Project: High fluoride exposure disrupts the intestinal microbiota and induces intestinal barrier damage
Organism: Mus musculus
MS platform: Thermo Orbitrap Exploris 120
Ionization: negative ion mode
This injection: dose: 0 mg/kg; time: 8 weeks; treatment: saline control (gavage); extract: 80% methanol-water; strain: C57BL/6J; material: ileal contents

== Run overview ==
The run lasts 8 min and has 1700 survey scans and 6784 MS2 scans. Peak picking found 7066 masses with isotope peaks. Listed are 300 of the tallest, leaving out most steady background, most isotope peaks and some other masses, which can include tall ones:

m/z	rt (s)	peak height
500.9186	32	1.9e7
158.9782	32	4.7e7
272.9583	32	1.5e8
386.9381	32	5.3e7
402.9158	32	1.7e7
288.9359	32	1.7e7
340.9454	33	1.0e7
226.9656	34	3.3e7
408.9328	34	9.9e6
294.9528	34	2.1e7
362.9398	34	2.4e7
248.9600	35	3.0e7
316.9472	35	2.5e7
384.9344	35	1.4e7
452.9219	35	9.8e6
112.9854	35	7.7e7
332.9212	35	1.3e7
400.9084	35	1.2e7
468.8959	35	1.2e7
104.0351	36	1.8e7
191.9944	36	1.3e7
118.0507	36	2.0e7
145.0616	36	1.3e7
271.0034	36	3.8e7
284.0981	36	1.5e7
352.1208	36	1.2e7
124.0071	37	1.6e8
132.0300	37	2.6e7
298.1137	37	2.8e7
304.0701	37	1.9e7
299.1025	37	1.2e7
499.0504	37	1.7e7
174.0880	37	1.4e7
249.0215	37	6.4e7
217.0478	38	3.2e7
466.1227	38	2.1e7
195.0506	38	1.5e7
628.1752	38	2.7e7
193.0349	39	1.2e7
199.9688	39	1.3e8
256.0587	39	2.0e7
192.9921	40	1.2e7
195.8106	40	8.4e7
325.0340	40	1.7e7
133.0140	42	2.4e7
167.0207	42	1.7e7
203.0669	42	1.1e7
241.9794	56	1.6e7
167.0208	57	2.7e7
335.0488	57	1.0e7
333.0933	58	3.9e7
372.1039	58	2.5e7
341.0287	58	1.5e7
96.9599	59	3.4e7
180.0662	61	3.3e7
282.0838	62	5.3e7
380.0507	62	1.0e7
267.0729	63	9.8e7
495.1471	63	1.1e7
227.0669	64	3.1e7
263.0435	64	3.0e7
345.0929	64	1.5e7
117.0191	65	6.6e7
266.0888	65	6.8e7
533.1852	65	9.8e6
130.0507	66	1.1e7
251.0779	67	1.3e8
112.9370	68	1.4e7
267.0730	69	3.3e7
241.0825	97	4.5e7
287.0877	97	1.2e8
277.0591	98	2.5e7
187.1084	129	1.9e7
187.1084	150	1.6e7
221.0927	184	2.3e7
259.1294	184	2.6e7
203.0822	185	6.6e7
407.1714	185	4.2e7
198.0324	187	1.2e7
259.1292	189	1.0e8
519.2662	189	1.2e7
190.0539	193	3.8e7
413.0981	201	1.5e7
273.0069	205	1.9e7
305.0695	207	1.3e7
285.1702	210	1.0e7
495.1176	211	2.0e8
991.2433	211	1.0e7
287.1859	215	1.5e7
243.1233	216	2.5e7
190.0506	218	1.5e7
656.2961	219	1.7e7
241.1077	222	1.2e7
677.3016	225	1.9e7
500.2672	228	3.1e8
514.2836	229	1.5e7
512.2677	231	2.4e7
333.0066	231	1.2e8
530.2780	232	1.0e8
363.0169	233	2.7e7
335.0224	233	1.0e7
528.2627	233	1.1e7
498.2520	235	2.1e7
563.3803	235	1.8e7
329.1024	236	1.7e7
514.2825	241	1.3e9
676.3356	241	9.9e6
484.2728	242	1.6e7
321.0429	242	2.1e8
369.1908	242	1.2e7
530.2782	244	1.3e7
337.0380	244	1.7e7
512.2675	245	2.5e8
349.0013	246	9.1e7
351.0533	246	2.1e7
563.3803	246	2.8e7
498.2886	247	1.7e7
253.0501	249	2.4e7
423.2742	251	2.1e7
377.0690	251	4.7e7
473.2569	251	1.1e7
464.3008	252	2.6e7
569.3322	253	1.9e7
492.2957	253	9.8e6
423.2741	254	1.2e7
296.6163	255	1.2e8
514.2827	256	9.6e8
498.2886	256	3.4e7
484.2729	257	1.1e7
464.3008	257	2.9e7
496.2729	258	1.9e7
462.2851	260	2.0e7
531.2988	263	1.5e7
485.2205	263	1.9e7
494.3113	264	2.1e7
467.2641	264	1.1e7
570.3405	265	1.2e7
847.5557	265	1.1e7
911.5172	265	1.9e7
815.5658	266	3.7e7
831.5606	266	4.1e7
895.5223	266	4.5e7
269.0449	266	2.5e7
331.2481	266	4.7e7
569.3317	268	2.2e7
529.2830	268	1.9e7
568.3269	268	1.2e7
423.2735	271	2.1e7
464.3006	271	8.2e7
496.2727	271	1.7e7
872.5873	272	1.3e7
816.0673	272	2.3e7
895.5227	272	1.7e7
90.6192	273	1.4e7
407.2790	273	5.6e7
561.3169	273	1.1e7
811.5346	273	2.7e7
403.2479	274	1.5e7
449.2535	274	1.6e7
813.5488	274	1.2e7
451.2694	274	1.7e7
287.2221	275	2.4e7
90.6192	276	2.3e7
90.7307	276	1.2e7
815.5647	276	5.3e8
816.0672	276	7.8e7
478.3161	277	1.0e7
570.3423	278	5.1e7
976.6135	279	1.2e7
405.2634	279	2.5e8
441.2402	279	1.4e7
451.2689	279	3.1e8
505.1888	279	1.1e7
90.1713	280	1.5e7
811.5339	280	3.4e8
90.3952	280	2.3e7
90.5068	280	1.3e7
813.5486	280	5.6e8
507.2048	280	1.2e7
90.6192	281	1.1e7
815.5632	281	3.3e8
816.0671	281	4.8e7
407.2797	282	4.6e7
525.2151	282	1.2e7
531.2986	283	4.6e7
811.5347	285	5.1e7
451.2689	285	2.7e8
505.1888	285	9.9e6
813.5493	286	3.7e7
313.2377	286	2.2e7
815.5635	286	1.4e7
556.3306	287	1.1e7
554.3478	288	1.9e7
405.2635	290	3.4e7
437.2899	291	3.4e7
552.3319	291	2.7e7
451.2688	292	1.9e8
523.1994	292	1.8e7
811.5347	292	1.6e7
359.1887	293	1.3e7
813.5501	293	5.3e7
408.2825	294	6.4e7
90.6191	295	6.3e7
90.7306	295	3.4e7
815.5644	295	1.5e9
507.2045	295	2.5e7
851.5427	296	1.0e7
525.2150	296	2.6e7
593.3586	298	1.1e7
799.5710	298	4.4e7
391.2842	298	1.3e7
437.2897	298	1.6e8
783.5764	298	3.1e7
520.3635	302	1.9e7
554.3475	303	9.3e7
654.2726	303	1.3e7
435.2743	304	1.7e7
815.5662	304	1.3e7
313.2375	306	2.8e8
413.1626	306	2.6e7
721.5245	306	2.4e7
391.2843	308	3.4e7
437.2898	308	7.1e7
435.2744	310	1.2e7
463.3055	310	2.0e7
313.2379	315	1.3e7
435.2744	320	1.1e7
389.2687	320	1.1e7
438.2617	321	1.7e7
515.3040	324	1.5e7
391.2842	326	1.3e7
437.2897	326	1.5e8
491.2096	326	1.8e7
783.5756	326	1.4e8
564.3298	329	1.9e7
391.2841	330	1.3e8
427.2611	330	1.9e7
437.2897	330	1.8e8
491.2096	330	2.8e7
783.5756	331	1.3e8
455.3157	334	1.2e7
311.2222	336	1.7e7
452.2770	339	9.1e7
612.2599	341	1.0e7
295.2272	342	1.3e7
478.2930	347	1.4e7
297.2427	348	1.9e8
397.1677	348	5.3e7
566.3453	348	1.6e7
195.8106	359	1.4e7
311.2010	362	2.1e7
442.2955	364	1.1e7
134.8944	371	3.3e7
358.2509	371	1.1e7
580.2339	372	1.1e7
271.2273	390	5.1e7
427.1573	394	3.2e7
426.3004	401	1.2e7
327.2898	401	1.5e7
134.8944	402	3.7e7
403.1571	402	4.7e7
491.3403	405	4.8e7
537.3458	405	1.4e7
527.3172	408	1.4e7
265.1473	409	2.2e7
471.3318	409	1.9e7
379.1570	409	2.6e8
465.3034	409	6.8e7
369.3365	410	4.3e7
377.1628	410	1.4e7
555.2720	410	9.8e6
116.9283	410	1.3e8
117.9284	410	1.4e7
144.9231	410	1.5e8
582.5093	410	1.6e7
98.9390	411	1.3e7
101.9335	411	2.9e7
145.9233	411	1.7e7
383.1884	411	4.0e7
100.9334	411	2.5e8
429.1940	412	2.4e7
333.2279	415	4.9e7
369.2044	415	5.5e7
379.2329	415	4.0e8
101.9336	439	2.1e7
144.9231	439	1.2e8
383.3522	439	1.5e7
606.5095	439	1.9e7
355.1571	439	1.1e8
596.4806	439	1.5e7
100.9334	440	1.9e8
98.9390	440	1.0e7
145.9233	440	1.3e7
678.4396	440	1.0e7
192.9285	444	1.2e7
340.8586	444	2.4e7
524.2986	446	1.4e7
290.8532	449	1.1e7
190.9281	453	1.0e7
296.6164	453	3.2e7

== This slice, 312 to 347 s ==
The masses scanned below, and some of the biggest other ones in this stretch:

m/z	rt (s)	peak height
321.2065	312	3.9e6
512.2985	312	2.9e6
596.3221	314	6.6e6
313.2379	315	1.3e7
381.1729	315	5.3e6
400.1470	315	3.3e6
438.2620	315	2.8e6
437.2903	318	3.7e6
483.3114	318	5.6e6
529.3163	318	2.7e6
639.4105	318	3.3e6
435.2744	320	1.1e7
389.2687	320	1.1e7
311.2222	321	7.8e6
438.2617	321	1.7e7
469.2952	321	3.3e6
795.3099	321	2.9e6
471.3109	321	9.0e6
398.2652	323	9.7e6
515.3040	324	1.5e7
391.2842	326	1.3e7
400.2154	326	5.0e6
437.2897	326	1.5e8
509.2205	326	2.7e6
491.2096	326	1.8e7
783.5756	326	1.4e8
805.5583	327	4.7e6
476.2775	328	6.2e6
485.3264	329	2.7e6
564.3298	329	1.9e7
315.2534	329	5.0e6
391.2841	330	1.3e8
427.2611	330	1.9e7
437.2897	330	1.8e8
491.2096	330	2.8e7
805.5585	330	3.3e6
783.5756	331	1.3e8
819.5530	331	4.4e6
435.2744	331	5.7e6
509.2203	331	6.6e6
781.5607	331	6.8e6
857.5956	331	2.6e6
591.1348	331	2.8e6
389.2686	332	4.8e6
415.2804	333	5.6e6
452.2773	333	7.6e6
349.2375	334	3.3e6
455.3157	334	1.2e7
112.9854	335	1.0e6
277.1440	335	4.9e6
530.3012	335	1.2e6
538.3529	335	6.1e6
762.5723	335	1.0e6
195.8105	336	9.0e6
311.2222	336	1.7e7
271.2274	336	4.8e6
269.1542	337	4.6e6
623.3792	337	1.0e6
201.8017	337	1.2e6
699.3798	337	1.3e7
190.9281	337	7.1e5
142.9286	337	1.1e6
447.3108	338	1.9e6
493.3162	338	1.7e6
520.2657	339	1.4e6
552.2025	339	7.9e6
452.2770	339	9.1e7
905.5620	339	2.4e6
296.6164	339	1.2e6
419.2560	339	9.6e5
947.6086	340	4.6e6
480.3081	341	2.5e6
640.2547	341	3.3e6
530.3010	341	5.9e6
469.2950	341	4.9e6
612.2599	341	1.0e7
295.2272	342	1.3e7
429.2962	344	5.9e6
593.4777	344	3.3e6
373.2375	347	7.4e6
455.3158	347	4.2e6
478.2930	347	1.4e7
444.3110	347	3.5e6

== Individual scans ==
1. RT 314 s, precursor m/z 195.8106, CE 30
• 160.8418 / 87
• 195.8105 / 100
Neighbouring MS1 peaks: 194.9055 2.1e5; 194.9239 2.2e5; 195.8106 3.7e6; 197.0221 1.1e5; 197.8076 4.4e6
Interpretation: Likely inorganic or metal-containing ion. A better scan would help confirm this. (p = 0.69)

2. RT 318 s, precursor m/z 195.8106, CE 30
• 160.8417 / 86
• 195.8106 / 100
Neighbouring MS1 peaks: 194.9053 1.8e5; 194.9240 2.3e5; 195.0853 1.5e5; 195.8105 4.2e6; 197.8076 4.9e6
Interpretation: Likely inorganic or metal-containing ion. A better scan would help confirm this. (p = 0.76)

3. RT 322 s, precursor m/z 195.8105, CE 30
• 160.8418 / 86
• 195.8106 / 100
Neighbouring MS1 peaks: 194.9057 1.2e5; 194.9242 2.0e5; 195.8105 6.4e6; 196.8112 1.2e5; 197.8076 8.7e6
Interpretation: Likely inorganic or metal-containing ion. (p = 0.80)

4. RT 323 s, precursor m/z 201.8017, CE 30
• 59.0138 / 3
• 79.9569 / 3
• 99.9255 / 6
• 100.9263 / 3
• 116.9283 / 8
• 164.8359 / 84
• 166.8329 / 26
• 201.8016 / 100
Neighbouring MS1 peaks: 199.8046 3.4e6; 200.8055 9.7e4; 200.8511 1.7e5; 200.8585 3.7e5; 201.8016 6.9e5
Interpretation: Likely inorganic or metal-containing ion. (p = 0.80)

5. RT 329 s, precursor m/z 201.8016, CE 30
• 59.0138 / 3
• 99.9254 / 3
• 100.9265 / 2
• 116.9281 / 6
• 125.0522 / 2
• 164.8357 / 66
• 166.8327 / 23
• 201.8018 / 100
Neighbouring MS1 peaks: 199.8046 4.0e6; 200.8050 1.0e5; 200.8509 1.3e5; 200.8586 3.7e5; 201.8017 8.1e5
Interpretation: Likely inorganic or metal-containing ion. (p = 0.80)

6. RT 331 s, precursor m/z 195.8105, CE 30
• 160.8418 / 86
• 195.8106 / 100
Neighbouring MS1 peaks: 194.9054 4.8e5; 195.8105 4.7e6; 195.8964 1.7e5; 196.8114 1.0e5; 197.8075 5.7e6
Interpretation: Likely inorganic or metal-containing ion. A better scan would help confirm this. (p = 0.77)

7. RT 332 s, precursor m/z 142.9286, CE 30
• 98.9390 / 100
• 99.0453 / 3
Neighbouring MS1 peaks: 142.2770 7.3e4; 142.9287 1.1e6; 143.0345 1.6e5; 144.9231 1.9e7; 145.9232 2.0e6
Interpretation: Likely inorganic or metal-containing ion. (p = 0.80)

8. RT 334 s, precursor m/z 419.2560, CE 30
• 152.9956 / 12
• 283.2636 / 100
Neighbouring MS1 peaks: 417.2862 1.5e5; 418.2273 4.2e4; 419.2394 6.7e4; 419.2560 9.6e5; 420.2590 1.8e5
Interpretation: Tentatively CPA(18:0/0:0), CCCCCCCCCCCCCCCCCC(=O)OCC1COP(=O)(O)O1 or a related isomer (C21H41O6P, [M-H]-). (p = 0.59). Class: Glycerophospholipids.
Peak formulas, by exact mass:
- 152.9956 C3H6O5P-
- 283.2636 C18H35O2- (C3H5O4P lost)

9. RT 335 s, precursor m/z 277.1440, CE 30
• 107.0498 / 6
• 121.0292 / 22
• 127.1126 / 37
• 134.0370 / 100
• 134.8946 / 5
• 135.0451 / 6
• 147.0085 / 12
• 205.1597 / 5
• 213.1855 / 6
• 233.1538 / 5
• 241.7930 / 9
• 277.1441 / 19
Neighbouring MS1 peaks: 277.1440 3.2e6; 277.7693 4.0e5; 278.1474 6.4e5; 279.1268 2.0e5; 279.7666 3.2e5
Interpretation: Ion C16H21O4-, likely [M-H]- of C16H22O4; structure open. (p = 0.98).
Peak formulas, by exact mass:
- 107.0498 C7H7O- (C9H14O3 lost)
- 121.0292 C7H5O2- (C9H16O2 lost)
- 127.1126 C8H15O- (C8H6O3 lost)
- 134.0370 C8H6O2-•
- 135.0451 C8H7O2- (C8H14O2 lost)
- 205.1597 C14H21O- (C2O3 lost)
- 233.1538 C15H21O2- (CO2 lost)
- 277.1441 C16H21O4- (precursor)

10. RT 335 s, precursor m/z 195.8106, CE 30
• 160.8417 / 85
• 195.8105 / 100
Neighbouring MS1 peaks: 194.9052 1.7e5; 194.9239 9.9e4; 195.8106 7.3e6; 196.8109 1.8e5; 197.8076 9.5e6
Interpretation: Likely inorganic or metal-containing ion. (p = 0.80)

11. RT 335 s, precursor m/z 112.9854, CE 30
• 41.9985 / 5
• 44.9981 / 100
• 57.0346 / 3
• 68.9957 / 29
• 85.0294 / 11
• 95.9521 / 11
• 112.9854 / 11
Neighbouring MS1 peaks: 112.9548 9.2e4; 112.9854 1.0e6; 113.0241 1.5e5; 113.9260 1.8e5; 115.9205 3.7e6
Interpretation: Ion formula C2F3O2-; adduct and structure open. Some main peaks are unassigned, so the spectrum may be mixed.

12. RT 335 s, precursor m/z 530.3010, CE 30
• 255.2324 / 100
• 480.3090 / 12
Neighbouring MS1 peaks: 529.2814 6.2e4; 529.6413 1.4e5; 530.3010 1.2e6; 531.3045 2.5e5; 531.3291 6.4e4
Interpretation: Likely the lipid LPC 16:0 (C24H50NO7P, [M+Cl]-). (p = 0.78).
Peak formulas, by exact mass:
- 255.2324 C16H31O2-

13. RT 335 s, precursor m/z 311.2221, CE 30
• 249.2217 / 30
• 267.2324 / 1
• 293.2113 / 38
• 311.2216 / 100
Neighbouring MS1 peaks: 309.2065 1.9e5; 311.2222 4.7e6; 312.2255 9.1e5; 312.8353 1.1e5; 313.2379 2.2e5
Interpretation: Tentatively the lipid FA 18:2;O2 (C18H32O4, [M-H]-). (p = 0.50).
Peak formulas, by exact mass:
- 249.2217 C17H29O- (CH2O3 lost)
- 293.2113 C18H29O3- (H2O lost)
- 311.2216 C18H31O4- (precursor)

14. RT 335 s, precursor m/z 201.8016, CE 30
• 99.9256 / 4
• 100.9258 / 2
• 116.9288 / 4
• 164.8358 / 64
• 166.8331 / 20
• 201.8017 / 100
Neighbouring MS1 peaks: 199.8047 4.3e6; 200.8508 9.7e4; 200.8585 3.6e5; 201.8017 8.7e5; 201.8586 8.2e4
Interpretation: Likely inorganic or metal-containing ion. (p = 0.80)

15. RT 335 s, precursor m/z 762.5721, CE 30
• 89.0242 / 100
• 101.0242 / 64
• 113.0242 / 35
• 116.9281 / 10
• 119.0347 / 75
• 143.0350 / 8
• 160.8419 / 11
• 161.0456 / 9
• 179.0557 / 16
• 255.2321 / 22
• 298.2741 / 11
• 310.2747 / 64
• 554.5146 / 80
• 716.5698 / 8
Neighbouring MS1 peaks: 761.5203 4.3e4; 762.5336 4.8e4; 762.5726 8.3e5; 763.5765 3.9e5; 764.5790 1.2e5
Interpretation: Ion C41H80NO11-, likely [M+HCOO]- of C40H79NO9; structure open. (p = 0.97).
Peak formulas, by exact mass:
- 89.0242 C3H5O3-
- 101.0242 C4H5O3-
- 113.0242 C5H5O3-
- 119.0347 C4H7O4-
- 143.0350 C6H7O4-
- 161.0456 C6H9O5-
- 179.0557 C6H11O6-
- 255.2321 C16H31O2-
- 298.2741 C18H36NO2-
- 310.2747 C19H36NO2-
- 554.5146 C34H68NO4-

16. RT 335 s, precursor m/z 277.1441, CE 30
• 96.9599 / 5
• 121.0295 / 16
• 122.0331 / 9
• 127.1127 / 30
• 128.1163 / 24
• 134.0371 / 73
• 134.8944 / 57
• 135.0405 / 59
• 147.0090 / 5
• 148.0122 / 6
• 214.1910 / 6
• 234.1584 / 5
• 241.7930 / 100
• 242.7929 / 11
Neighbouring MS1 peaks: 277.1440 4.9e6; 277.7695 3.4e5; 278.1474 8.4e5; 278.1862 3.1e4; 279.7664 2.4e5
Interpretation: Ion formula C16H21O4-; adduct and structure open. A better scan would help confirm this. Some main peaks are unassigned, so the spectrum may be mixed.

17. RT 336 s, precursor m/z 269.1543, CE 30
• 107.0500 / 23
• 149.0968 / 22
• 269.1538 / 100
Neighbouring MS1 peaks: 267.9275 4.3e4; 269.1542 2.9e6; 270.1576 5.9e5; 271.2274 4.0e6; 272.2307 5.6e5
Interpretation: Ion C18H21O2-, likely [M-H]- of C18H22O2; structure open. (p = 1.00). Class: Benzene and substituted derivatives.
Peak formulas, by exact mass:
- 107.0500 C7H7O- (C11H14O lost)
- 149.0968 C10H13O- (C8H8O lost)
- 269.1538 C18H21O2- (precursor)

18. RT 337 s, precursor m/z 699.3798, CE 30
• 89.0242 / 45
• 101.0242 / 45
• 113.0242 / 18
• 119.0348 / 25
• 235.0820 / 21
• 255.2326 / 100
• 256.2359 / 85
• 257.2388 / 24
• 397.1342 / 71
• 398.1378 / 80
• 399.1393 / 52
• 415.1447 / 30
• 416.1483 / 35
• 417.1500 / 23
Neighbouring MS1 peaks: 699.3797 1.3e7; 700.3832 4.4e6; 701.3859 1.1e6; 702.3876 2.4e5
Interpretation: Tentative composition C32H59O16-.
Peak formulas, by exact mass:
- 89.0242 C3H5O3-
- 101.0242 C4H5O3-
- 113.0242 C5H5O3-
- 119.0348 C4H7O4-
- 235.0820 C9H15O7-
- 255.2326 C16H31O2-
- 397.1342 C15H25O12-
- 415.1447 C15H27O13-

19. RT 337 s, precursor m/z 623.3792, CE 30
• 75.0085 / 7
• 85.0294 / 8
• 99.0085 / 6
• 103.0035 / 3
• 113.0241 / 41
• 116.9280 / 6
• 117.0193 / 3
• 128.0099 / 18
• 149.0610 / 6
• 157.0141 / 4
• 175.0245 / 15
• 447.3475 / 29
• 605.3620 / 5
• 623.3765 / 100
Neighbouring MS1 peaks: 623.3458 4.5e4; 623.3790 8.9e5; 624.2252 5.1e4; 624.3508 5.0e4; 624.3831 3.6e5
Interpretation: Ion formula C34H55O10-; adduct and structure open. (p = 0.98).
Peak formulas, by exact mass:
- 75.0085 C2H3O3-
- 85.0294 C4H5O2-
- 99.0085 C4H3O3-
- 103.0035 C3H3O4-
- 113.0241 C5H5O3-
- 117.0193 C4H5O4-
- 149.0610 C9H9O2-
- 157.0141 C6H5O5-
- 175.0245 C6H7O6-
- 447.3475 C28H47O4- (C6H8O6 lost)
- 623.3765 C34H55O10- (precursor)

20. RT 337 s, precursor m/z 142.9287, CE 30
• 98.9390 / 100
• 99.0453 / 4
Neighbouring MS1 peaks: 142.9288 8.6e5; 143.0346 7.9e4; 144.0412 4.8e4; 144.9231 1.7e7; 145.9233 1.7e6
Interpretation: Likely inorganic or metal-containing ion. (p = 0.80)

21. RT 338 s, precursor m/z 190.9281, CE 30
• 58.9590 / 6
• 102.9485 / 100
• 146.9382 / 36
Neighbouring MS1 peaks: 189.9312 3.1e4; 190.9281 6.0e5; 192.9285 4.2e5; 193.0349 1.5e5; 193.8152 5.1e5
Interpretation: Likely inorganic or metal-containing ion. (p = 0.80)

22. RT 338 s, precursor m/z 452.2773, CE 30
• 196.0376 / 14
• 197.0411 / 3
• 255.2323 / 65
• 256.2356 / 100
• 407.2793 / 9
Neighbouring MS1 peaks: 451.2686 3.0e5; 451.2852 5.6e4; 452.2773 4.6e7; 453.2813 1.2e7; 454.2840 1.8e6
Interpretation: Level 3: LPE 16:0 | C21H44NO7P | [M-H]-.
Peak formulas, by exact mass:
- 196.0376 C5H11NO5P-
- 255.2323 C16H31O2- (C5H12NO5P lost)

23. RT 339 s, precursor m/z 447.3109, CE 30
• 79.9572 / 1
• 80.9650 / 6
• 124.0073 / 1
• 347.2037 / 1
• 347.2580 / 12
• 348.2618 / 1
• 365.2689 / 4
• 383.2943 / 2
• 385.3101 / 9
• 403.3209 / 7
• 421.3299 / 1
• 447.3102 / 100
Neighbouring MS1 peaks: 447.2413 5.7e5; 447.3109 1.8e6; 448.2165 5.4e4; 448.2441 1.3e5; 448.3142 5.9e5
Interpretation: Ion formula C27H43O5-; adduct and structure open. (p = 1.00). Class: Steroids and steroid derivatives.
Peak formulas, by exact mass:
- 347.2580 C22H35O3- (C5H8O2 lost)
- 365.2689 C22H37O4- (C5H6O lost)
- 383.2943 C26H39O2- (CH2O2 + H2O lost)
- 385.3101 C26H41O2- (CH2O3 lost)
- 403.3209 C26H43O3- (CO2 lost)
- 447.3102 C27H43O5- (precursor)

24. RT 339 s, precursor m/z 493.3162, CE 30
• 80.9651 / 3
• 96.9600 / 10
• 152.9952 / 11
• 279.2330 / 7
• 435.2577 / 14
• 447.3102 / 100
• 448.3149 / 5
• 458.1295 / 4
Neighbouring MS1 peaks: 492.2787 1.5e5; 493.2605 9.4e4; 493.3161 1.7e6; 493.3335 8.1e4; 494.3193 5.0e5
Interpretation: Ion formula C28H45O7-; adduct and structure open. (p = 0.96).
Peak formulas, by exact mass:
- 279.2330 C18H31O2-
- 447.3102 C27H43O5- (CH2O2 lost)

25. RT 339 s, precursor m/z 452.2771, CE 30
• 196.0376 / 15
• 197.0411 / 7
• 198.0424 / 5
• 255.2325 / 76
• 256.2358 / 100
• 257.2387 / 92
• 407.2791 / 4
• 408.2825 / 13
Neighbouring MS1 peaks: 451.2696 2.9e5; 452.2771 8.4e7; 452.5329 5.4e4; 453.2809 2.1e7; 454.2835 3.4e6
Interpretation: LPE 16:0, C21H44NO7P, [M-H]-; lysophosphatidylethanolamine by its class-specific fragments.
Peak formulas, by exact mass:
- 196.0376 C5H11NO5P-
- 255.2325 C16H31O2- (C5H12NO5P lost)

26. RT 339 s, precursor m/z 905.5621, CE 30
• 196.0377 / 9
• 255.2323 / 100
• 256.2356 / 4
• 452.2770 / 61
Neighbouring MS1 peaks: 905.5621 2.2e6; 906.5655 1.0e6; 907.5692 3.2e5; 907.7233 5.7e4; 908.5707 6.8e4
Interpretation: Elutes with scan 22, and the two masses fit one molecule, C21H44NO7P, as [M-H]- there and [2M-H]- here. So this ion is probably C42H87N2O14P2-.
Peak formulas, by exact mass:
- 196.0377 C5H11NO5P-
- 255.2323 C16H31O2-
- 452.2770 C21H43NO7P-

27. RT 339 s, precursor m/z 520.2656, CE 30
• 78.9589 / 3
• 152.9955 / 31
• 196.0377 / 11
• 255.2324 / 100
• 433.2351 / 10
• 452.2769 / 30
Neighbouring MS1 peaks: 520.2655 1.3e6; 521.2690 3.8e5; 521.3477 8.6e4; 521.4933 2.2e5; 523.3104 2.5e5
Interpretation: Appears at about the same time as scan 22, and the two masses fit one molecule, C21H44NO7P, as [M-H]- there and [M-H+HCOONa]- here. Going by this scan only: Formula candidates: C24H43NO9P- 0.42.

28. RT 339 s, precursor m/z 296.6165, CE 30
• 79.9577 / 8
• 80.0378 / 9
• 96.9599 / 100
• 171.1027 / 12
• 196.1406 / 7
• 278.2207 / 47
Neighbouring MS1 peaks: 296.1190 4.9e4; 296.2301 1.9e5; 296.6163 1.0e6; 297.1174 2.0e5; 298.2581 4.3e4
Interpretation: Likely inorganic or metal-containing ion. (p = 0.80)

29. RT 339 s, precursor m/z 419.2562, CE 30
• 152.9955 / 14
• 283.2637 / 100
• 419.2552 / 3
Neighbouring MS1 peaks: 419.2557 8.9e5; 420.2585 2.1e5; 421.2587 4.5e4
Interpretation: Tentatively CPA(18:0/0:0), CCCCCCCCCCCCCCCCCC(=O)OCC1COP(=O)(O)O1 or a related isomer (C21H41O6P, [M-H]-). (p = 0.59).
Peak formulas, by exact mass:
- 152.9955 C3H6O5P-
- 283.2637 C18H35O2- (C3H5O4P lost)
- 419.2552 C21H40O6P- (precursor)

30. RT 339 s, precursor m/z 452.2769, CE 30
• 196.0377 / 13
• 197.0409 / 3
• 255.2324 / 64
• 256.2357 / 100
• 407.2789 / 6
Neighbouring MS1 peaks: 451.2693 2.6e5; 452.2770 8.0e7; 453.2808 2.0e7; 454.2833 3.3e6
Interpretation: Lipid: LPE 16:0 (C21H44NO7P, [M-H]-). Branching and the place of the chain on the backbone are not determined.
Peak formulas, by exact mass:
- 196.0377 C5H11NO5P-
- 255.2324 C16H31O2- (C5H12NO5P lost)

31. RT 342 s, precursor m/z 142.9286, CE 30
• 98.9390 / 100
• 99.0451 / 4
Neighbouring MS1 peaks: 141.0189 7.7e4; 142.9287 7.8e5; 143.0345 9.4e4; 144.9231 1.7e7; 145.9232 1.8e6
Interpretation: Likely inorganic or metal-containing ion. (p = 0.80)

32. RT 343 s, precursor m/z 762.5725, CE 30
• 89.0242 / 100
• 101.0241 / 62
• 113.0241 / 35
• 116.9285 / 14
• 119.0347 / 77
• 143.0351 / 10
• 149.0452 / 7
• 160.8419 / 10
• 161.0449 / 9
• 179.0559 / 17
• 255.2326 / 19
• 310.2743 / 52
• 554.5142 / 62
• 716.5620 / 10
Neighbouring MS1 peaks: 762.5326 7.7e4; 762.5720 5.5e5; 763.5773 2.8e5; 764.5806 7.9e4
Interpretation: Ion C41H80NO11-, likely [M+HCOO]- of C40H79NO9; structure open. (p = 0.97).
Peak formulas, by exact mass:
- 89.0242 C3H5O3-
- 101.0241 C4H5O3-
- 113.0241 C5H5O3-
- 119.0347 C4H7O4-
- 143.0351 C6H7O4-
- 149.0452 C5H9O5-
- 161.0449 C6H9O5-
- 179.0559 C6H11O6-
- 255.2326 C16H31O2-
- 310.2743 C19H36NO2-
- 554.5142 C34H68NO4-

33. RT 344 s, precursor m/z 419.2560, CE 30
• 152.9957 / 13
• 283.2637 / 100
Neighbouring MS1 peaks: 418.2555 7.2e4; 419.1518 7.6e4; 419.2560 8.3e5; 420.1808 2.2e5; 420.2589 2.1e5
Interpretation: Tentatively CPA(18:0/0:0), CCCCCCCCCCCCCCCCCC(=O)OCC1COP(=O)(O)O1 or a related isomer (C21H41O6P, [M-H]-). (p = 0.59).
Peak formulas, by exact mass:
- 152.9957 C3H6O5P-
- 283.2637 C18H35O2- (C3H5O4P lost)

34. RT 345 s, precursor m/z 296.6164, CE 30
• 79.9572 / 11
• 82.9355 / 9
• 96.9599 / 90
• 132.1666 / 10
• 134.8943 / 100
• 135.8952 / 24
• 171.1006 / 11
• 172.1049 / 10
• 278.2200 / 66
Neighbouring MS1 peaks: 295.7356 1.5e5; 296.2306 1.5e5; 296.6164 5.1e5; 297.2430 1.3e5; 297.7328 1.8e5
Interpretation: Likely inorganic or metal-containing ion. (p = 0.80)

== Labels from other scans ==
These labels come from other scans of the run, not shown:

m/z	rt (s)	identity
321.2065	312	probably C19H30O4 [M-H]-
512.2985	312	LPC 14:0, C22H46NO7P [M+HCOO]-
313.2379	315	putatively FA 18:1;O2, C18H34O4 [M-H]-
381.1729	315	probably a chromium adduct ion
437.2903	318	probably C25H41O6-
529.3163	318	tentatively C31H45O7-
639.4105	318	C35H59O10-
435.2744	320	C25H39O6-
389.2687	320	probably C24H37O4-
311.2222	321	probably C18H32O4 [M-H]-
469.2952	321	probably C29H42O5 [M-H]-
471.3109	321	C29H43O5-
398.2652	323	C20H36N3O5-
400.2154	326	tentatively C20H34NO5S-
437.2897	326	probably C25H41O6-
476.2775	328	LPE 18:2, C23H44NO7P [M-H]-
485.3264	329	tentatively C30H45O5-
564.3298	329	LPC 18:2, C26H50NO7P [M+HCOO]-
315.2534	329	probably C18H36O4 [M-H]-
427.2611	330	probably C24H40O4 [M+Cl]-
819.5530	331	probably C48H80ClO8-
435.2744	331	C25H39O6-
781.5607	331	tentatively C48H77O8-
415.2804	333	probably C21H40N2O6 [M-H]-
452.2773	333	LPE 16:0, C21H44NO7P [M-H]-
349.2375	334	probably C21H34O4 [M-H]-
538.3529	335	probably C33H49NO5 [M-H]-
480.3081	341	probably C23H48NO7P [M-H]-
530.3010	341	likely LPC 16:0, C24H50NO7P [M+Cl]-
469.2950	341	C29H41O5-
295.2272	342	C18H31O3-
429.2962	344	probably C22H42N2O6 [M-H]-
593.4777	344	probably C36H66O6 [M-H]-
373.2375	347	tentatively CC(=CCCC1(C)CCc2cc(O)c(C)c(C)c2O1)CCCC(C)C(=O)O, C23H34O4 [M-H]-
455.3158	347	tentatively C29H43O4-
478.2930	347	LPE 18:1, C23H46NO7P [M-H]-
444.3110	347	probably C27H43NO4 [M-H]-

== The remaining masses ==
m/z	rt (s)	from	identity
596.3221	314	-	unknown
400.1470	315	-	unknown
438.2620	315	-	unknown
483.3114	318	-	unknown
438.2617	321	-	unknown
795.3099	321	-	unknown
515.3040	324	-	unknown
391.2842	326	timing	probably [M-H]- of the molecule that gives 437.2897 (C24H40O4)
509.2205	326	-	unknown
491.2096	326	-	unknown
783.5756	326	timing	probably [2M-H]- of the molecule that gives 437.2897 (C24H40O4)
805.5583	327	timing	probably [2M+Na-2H]- of the molecule that gives 437.2897 (C24H40O4)
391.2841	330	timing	probably [M-H]- of the molecule that gives 427.2611 (C24H40O4)
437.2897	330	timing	probably [M+HCOO]- of the molecule that gives 427.2611 (C24H40O4)
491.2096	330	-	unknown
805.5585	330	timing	probably [2M+Na-2H]- of the molecule that gives 427.2611 (C24H40O4)
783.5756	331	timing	probably [2M-H]- of the molecule that gives 427.2611 (C24H40O4)
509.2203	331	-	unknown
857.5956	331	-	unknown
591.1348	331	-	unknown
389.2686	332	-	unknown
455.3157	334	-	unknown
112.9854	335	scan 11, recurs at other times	probably C2F3O2- (the spectrum may be mixed) (perhaps background, or a peak's tail)
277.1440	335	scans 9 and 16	probably C16H22O4 [M-H]-
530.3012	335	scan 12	likely LPC 16:0, C24H50NO7P [M+Cl]-
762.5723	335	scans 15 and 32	probably C40H79NO9 [M+HCOO]-
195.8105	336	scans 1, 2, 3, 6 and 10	probably an inorganic or metal-containing ion
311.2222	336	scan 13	tentatively FA 18:2;O2, C18H32O4 [M-H]-
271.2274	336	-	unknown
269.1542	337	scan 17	probably C18H22O2 [M-H]-
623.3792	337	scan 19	C34H55O10-
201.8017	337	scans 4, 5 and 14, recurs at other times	probably an inorganic or metal-containing ion (perhaps background, or a peak's tail)
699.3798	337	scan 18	tentatively C32H59O16-
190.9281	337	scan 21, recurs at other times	probably an inorganic or metal-containing ion (perhaps background, or a peak's tail)
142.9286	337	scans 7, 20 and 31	probably an inorganic or metal-containing ion
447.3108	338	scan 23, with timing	C27H43O5-, probably an in-source fragment of the molecule that gives 493.3162 (C28H45O7-)
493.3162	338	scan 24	C28H45O7-
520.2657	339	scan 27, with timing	probably [M-H+HCOONa]- of the molecule that gives 452.2770 (LPE 16:0)
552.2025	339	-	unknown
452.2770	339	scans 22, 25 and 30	LPE 16:0, C21H44NO7P [M-H]-
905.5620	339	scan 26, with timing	probably [2M-H]- of the molecule that gives 452.2770 (LPE 16:0)
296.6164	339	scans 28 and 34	probably an inorganic or metal-containing ion
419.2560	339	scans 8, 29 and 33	tentatively CPA(18:0/0:0) or an isomer, C21H41O6P [M-H]-
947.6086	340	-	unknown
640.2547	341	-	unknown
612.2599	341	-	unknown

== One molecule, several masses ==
- At 326 s, 4 masses probably come from one molecule, C24H40O4: 437.2897 [M+HCOO]-, 391.2842 [M-H]-, 783.5756 [2M-H]- and 805.5583 [2M+Na-2H]-.
- At 330 s, 5 masses probably come from one molecule, C24H40O4: 427.2611 [M+Cl]-, 391.2841 [M-H]-, 437.2897 [M+HCOO]-, 783.5756 [2M-H]- and 805.5585 [2M+Na-2H]-.
- At 339 s, 3 masses probably come from one molecule, LPE 16:0 (C21H44NO7P): 452.2770 [M-H]-, 520.2657 [M-H+HCOONa]- and 905.5620 [2M-H]-.